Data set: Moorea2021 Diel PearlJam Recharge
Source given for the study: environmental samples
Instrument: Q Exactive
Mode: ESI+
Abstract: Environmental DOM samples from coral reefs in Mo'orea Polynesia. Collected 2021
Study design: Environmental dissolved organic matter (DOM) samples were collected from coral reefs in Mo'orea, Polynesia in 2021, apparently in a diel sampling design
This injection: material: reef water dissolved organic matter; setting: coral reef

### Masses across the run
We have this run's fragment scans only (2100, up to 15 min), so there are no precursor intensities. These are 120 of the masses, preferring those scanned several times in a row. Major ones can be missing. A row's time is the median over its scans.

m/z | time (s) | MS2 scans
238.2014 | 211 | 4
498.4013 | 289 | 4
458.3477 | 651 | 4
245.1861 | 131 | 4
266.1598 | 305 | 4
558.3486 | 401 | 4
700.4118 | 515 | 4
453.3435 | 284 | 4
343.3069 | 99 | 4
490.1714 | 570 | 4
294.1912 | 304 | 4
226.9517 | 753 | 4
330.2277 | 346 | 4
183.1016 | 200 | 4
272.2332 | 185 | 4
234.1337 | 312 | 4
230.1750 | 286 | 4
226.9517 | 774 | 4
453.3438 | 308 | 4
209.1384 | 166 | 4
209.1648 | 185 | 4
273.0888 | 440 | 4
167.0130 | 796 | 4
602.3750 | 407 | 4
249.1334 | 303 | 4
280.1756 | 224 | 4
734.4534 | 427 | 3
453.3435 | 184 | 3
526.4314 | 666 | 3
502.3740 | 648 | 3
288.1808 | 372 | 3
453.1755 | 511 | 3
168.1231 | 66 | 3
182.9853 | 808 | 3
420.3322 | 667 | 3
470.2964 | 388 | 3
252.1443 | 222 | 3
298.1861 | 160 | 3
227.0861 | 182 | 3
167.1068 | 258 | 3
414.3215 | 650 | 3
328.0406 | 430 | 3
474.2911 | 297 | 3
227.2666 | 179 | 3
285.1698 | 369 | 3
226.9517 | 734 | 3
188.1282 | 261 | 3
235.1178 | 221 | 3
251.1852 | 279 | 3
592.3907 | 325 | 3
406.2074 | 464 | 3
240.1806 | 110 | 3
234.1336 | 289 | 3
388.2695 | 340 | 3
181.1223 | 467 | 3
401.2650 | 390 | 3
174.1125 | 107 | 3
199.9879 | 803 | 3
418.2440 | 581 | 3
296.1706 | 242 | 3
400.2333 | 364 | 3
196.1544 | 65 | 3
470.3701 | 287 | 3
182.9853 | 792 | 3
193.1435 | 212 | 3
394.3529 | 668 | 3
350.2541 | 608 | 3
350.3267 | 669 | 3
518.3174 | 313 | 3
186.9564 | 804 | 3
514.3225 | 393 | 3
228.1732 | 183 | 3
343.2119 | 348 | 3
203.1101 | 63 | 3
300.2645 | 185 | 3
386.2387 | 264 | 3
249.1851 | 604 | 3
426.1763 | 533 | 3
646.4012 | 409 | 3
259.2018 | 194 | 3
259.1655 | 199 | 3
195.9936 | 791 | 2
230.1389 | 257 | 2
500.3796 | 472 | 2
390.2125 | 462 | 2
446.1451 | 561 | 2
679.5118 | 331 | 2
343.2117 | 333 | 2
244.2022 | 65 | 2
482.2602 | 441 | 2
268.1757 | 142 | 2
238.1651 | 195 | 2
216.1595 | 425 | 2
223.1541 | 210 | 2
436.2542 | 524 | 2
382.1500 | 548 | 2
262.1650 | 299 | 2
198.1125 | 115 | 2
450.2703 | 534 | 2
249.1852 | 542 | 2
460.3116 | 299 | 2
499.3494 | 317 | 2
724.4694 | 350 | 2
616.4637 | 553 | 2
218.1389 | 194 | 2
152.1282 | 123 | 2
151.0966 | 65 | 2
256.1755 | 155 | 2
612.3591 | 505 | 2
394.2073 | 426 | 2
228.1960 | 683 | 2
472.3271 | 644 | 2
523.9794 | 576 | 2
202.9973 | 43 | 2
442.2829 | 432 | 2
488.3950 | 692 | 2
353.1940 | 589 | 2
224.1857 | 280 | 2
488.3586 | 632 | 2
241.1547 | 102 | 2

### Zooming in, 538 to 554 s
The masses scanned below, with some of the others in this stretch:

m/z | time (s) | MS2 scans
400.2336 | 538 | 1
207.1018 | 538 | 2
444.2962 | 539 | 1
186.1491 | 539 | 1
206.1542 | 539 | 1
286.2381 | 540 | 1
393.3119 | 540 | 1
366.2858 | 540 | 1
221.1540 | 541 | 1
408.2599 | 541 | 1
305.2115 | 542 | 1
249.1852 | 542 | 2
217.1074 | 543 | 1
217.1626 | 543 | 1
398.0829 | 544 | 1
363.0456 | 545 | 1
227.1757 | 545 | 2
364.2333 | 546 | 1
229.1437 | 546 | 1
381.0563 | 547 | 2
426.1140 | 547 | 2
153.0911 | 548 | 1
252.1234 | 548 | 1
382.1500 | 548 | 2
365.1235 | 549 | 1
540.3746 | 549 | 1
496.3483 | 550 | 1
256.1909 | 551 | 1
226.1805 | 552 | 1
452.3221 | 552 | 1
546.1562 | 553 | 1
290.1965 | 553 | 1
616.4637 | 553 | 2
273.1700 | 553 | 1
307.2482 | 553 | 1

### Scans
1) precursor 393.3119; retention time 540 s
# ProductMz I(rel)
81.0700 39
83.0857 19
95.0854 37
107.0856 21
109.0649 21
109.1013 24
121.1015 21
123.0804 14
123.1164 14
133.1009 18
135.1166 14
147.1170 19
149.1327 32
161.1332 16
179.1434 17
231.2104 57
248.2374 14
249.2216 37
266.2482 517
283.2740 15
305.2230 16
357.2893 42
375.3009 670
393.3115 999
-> The ion is C23H41N2O3+.
Peak formulas, by exact mass:
  81.0700 = C6H9+
  95.0854 = C7H11+
  149.1327 = C11H17+
  231.2104 = C17H27+
  249.2216 = C17H29O+
  266.2482 = C17H32NO+
  357.2893 = C23H37N2O+
  375.3009 = C23H39N2O2+
  393.3115 = precursor

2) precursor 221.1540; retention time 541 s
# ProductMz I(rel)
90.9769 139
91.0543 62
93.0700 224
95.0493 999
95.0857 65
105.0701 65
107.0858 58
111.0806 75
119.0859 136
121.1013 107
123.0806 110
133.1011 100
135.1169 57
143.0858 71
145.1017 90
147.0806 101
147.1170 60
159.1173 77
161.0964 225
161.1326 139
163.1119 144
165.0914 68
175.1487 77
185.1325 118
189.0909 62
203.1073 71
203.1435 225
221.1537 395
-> The ion is C14H21O2+.
Peak formulas, by exact mass:
  91.0543 = C7H7+
  93.0700 = C7H9+
  95.0493 = C6H7O+
  95.0857 = C7H11+
  105.0701 = C8H9+
  107.0858 = C8H11+
  111.0806 = C7H11O+
  119.0859 = C9H11+
  121.1013 = C9H13+
  123.0806 = C8H11O+
  133.1011 = C10H13+
  135.1169 = C10H15+
  143.0858 = C11H11+
  145.1017 = C11H13+
  147.0806 = C10H11O+
  147.1170 = C11H15+
  159.1173 = C12H15+
  161.0964 = C11H13O+
  161.1326 = C12H17+
  163.1119 = C11H15O+
  165.0914 = C10H13O2+
  175.1487 = C13H19+
  185.1325 = C14H17+
  203.1435 = C14H19O+
  221.1537 = precursor

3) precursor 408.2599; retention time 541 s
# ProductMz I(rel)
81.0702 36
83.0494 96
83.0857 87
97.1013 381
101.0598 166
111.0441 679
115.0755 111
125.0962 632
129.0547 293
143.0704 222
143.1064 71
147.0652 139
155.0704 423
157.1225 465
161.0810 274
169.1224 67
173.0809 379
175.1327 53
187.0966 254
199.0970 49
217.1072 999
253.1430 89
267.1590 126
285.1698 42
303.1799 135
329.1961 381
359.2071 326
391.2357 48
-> C19H38NO8+; most likely C19H34O8 as [M+NH4]+. No structure assigned. Likely class: Fatty Acyls.
Peak formulas, by exact mass:
  83.0494 = C5H7O+
  83.0857 = C6H11+
  97.1013 = C7H13+
  101.0598 = C5H9O2+
  111.0441 = C6H7O2+
  115.0755 = C6H11O2+
  125.0962 = C8H13O+
  129.0547 = C6H9O3+
  143.0704 = C7H11O3+
  143.1064 = C8H15O2+
  147.0652 = C6H11O4+
  155.0704 = C8H11O3+
  157.1225 = C9H17O2+
  161.0810 = C7H13O4+
  169.1224 = C10H17O2+
  173.0809 = C8H13O4+
  175.1327 = C9H19O3+
  187.0966 = C9H15O4+
  199.0970 = C10H15O4+
  217.1072 = C10H17O5+
  303.1799 = C15H27O6+
  329.1961 = C17H29O6+
  359.2071 = C18H31O7+

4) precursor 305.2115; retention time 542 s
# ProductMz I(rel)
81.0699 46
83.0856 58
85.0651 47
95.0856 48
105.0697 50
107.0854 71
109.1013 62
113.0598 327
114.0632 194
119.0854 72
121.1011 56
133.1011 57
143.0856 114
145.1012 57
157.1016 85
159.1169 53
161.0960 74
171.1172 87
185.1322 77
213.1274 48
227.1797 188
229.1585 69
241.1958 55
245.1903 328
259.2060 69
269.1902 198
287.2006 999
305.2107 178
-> C19H29O3+; most likely C19H28O3 as [M+H]+. No structure assigned.
Peak formulas, by exact mass:
  81.0699 = C6H9+
  83.0856 = C6H11+
  85.0651 = C5H9O+
  95.0856 = C7H11+
  105.0697 = C8H9+
  107.0854 = C8H11+
  109.1013 = C8H13+
  113.0598 = C6H9O2+
  119.0854 = C9H11+
  121.1011 = C9H13+
  133.1011 = C10H13+
  143.0856 = C11H11+
  145.1012 = C11H13+
  157.1016 = C12H13+
  159.1169 = C12H15+
  161.0960 = C11H13O+
  171.1172 = C13H15+
  185.1322 = C14H17+
  227.1797 = C17H23+
  229.1585 = C16H21O+
  241.1958 = C18H25+
  245.1903 = C17H25O+
  259.2060 = C18H27O+
  269.1902 = C19H25O+
  287.2006 = C19H27O2+
  305.2107 = precursor

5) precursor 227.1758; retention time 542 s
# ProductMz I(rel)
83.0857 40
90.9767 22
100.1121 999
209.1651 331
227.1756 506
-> The ion is C12H23N2O2+.
Peak formulas, by exact mass:
  100.1121 = C6H14N+
  209.1651 = C12H21N2O+
  227.1756 = precursor

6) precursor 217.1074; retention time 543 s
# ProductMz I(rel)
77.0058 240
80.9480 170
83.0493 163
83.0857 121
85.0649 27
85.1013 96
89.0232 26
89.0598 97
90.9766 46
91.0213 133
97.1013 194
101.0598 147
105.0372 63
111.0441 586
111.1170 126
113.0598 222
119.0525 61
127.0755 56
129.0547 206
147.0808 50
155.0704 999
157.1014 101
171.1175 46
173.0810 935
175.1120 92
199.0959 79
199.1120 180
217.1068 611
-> The ion is C10H17O5+.
Peak formulas, by exact mass:
  83.0493 = C5H7O+
  83.0857 = C6H11+
  85.1013 = C6H13+
  89.0598 = C4H9O2+
  97.1013 = C7H13+
  101.0598 = C5H9O2+
  111.0441 = C6H7O2+
  111.1170 = C8H15+
  113.0598 = C6H9O2+
  127.0755 = C7H11O2+
  129.0547 = C6H9O3+
  155.0704 = C8H11O3+
  173.0810 = C8H13O4+
  199.0959 = C10H15O4+
  217.1068 = precursor

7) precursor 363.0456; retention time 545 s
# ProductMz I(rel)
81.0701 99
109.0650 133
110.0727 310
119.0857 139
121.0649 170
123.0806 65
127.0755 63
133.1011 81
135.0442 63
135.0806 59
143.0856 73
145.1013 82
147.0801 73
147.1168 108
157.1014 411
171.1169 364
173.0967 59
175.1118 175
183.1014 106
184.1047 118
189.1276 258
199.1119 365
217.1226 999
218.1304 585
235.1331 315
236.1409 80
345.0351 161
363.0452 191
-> Neutral losses: H2O to 345.0351. Fragments with one fitting formula: 157.1014 C12H13+, 147.1168 C11H15+, 145.1013 C11H13+, 143.0856 C11H11+, 135.0806 C9H11O+, 133.1011 C10H13+, 127.0755 C7H11O2+, 123.0806 C8H11O+, 121.0649 C8H9O+, 119.0857 C9H11+, 109.0650 C7H9O+, 81.0701 C6H9+.

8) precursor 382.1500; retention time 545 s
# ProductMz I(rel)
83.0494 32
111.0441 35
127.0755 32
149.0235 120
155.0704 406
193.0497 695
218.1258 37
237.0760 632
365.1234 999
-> C18H24NO8+; most likely C18H20O8 as [M+NH4]+. No structure assigned. Likely class: Carboxylic acids and derivatives.
Possible structures for C18H20O8 [M+NH4]+ (probability):
  O=C1CCCCC(=O)OCCOC(=O)c2cccc(c2)C(=O)OCCO1, p=0.15
  O=C1CCCCC(=O)OCCOC(=O)c2ccccc2C(=O)OCCO1 (in silico), p=0.05
  O=C1CCCCC(=O)OCCOC(=O)c2ccc(cc2)C(=O)OCCO1 (in silico), p=0.03
  none of these, p=0.77
Peak formulas, by exact mass:
  149.0235 = C8H5O3+
  155.0704 = C8H11O3+
  193.0497 = C10H9O4+
  237.0760 = C12H13O5+
  365.1234 = C18H21O8+

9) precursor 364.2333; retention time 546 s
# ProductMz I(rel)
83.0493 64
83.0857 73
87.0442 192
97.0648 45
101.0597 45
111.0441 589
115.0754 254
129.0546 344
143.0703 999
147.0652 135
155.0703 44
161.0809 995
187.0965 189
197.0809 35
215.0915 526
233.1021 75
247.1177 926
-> C17H34NO7+; most likely C17H30O7 as [M+NH4]+. No structure assigned. Likely class: Fatty Acyls.
Peak formulas, by exact mass:
  83.0493 = C5H7O+
  83.0857 = C6H11+
  87.0442 = C4H7O2+
  97.0648 = C6H9O+
  101.0597 = C5H9O2+
  111.0441 = C6H7O2+
  115.0754 = C6H11O2+
  129.0546 = C6H9O3+
  143.0703 = C7H11O3+
  147.0652 = C6H11O4+
  155.0703 = C8H11O3+
  161.0809 = C7H13O4+
  187.0965 = C9H15O4+
  233.1021 = C10H17O6+
  247.1177 = C11H19O6+

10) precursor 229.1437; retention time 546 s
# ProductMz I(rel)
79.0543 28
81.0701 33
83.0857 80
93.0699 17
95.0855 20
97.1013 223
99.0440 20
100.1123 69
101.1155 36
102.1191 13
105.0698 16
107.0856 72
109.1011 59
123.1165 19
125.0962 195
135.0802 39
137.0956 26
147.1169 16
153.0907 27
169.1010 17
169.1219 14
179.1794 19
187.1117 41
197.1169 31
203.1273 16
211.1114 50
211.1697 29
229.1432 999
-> The ion is C12H21O4+.
Peak formulas, by exact mass:
  79.0543 = C6H7+
  81.0701 = C6H9+
  83.0857 = C6H11+
  93.0699 = C7H9+
  95.0855 = C7H11+
  97.1013 = C7H13+
  99.0440 = C5H7O2+
  105.0698 = C8H9+
  107.0856 = C8H11+
  109.1011 = C8H13+
  123.1165 = C9H15+
  125.0962 = C8H13O+
  135.0802 = C9H11O+
  137.0956 = C9H13O+
  147.1169 = C11H15+
  153.0907 = C9H13O2+
  169.1219 = C10H17O2+
  197.1169 = C11H17O3+
  203.1273 = C10H19O4+
  229.1432 = precursor

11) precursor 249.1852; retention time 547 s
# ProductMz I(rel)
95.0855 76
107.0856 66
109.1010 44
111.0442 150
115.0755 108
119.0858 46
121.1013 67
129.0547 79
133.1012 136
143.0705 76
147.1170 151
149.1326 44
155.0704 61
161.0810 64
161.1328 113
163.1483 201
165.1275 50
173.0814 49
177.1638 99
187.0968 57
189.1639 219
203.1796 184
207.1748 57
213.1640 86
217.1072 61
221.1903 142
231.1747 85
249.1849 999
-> The ion is C16H25O2+.
Peak formulas, by exact mass:
  95.0855 = C7H11+
  107.0856 = C8H11+
  109.1010 = C8H13+
  111.0442 = C6H7O2+
  115.0755 = C6H11O2+
  119.0858 = C9H11+
  121.1013 = C9H13+
  133.1012 = C10H13+
  147.1170 = C11H15+
  149.1326 = C11H17+
  161.1328 = C12H17+
  163.1483 = C12H19+
  165.1275 = C11H17O+
  177.1638 = C13H21+
  189.1639 = C14H21+
  203.1796 = C15H23+
  207.1748 = C14H23O+
  213.1640 = C16H21+
  221.1903 = C15H25O+
  231.1747 = C16H23O+
  249.1849 = precursor

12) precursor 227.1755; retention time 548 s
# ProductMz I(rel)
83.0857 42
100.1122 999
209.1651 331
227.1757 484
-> The ion is C12H23N2O2+.
Peak formulas, by exact mass:
  83.0857 = C6H11+
  100.1122 = C6H14N+
  209.1651 = C12H21N2O+
  227.1757 = precursor

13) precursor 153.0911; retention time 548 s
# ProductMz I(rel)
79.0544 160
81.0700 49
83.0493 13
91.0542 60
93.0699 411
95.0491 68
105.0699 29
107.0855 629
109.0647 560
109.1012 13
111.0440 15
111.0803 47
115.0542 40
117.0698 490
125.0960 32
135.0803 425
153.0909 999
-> The ion is C9H13O2+.
Peak formulas, by exact mass:
  79.0544 = C6H7+
  81.0700 = C6H9+
  91.0542 = C7H7+
  93.0699 = C7H9+
  95.0491 = C6H7O+
  105.0699 = C8H9+
  107.0855 = C8H11+
  109.0647 = C7H9O+
  111.0803 = C7H11O+
  117.0698 = C9H9+
  125.0960 = C8H13O+
  135.0803 = C9H11O+
  153.0909 = precursor

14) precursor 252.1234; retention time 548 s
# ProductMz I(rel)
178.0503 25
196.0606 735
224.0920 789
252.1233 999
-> The ion is C13H18NO4+. Likely class: Pyridines and derivatives.
Peak formulas, by exact mass:
  196.0606 = C9H10NO4+
  224.0920 = C11H14NO4+
  252.1233 = precursor

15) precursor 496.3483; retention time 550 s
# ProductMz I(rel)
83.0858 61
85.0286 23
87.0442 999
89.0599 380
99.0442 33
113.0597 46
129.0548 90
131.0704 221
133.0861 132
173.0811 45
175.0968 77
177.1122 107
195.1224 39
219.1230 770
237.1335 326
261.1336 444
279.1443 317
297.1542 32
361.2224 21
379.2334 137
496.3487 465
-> C24H50NO9+; most likely C24H46O9 as [M+NH4]+. No structure assigned.
Peak formulas, by exact mass:
  83.0858 = C6H11+
  87.0442 = C4H7O2+
  89.0599 = C4H9O2+
  113.0597 = C6H9O2+
  129.0548 = C6H9O3+
  131.0704 = C6H11O3+
  133.0861 = C6H13O3+
  173.0811 = C8H13O4+
  175.0968 = C8H15O4+
  177.1122 = C8H17O4+
  219.1230 = C10H19O5+
  237.1335 = C10H21O6+
  261.1336 = C12H21O6+
  279.1443 = C12H23O7+
  379.2334 = C18H35O8+
  496.3487 = precursor

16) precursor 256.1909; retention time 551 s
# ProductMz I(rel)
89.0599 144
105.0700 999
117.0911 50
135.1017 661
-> C14H26NO3+; most likely C14H22O3 as [M+NH4]+. No structure assigned. Likely class: Benzene and substituted derivatives.
Possible structures for C14H22O3 [M+NH4]+ (probability):
  CCOCCOCCOC(C)c1ccccc1 (in silico), p=0.15
  none of these, p=0.85
Peak formulas, by exact mass:
  105.0700 = C8H9+
  117.0911 = C6H13O2+
  135.1017 = C6H15O3+

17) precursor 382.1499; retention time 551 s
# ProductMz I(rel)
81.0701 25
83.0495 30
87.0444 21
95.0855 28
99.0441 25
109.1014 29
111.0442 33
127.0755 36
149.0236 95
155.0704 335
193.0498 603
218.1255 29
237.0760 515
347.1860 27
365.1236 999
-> C18H24NO8+; most likely C18H20O8 as [M+NH4]+. No structure assigned. Likely class: Carboxylic acids and derivatives.
Possible structures for C18H20O8 [M+NH4]+ (probability):
  O=C1CCCCC(=O)OCCOC(=O)c2cccc(c2)C(=O)OCCO1, p=0.15
  O=C1CCCCC(=O)OCCOC(=O)c2ccccc2C(=O)OCCO1 (in silico), p=0.05
  O=C1CCCCC(=O)OCCOC(=O)c2ccc(cc2)C(=O)OCCO1 (in silico), p=0.03
  none of these, p=0.77
Peak formulas, by exact mass:
  149.0236 = C8H5O3+
  155.0704 = C8H11O3+
  193.0498 = C10H9O4+
  237.0760 = C12H13O5+
  365.1236 = C18H21O8+

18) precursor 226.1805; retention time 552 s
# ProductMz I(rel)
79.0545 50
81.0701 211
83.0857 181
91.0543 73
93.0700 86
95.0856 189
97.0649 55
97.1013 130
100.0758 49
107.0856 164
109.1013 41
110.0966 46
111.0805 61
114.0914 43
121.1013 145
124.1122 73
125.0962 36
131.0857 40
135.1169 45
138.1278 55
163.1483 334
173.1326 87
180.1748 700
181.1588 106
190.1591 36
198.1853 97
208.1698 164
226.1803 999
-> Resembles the [M+H-H2O]+ spectrum of Brassylic acid (O=C(O)CCCCCCCCCCCC(=O)O, m/z 227.1642); the precursor differs by +HN -O. (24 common, 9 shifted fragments) That gives C13H24NO2+. Reads as O replaced by NH (such as acid to amide). The scaffold is a hypothesis.
Peak formulas, by exact mass:
  79.0545 = C6H7+
  81.0701 = C6H9+
  83.0857 = C6H11+
  91.0543 = C7H7+
  93.0700 = C7H9+
  95.0856 = C7H11+
  97.0649 = C6H9O+
  97.1013 = C7H13+
  100.0758 = C5H10NO+
  107.0856 = C8H11+
  109.1013 = C8H13+
  110.0966 = C7H12N+
  111.0805 = C7H11O+
  114.0914 = C6H12NO+
  121.1013 = C9H13+
  124.1122 = C8H14N+
  125.0962 = C8H13O+
  131.0857 = C10H11+
  135.1169 = C10H15+
  138.1278 = C9H16N+
  163.1483 = C12H19+
  173.1326 = C13H17+
  180.1748 = C12H22N+
  181.1588 = C12H21O+
  190.1591 = C13H20N+
  208.1698 = C13H22NO+
  226.1803 = precursor

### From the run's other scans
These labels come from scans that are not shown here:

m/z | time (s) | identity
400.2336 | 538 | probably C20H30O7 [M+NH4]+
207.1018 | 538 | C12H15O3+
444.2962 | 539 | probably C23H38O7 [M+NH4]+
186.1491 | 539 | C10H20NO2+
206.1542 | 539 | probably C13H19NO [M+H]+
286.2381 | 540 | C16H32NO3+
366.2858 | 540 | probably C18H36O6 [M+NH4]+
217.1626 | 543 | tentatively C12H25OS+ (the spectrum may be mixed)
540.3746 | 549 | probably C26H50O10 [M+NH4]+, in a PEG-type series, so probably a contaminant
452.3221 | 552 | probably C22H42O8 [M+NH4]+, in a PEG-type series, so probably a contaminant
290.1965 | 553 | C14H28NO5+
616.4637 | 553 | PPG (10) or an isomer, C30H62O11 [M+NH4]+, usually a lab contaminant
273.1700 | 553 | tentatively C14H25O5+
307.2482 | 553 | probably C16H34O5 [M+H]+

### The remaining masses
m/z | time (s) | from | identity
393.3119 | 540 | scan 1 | C23H41N2O3+
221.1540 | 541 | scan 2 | C14H21O2+
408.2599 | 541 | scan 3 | probably C19H34O8 [M+NH4]+
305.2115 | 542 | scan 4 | probably C19H28O3 [M+H]+
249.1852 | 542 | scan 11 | C16H25O2+
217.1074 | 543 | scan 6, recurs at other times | C10H17O5+ (perhaps background, or a peak's tail)
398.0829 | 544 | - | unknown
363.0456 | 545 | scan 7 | unknown
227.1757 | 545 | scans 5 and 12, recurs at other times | C12H23N2O2+ (perhaps background, or a peak's tail)
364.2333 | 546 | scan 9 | probably C17H30O7 [M+NH4]+
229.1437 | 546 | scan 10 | C12H21O4+
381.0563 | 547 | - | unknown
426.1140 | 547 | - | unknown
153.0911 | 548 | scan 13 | C9H13O2+
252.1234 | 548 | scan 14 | C13H18NO4+
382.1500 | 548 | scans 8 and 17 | probably C18H20O8 [M+NH4]+
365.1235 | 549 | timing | probably [M+H]+ of the molecule that gives 382.1500 (C18H20O8)
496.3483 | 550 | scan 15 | probably C24H46O9 [M+NH4]+, in a PEG-type series, so probably a contaminant
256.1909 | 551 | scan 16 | probably C14H22O3 [M+NH4]+
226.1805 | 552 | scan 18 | C13H24NO2+
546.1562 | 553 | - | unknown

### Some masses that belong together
- At 548 s, 2 masses probably come from one molecule, C18H20O8: 382.1500 [M+NH4]+ and 365.1235 [M+H]+.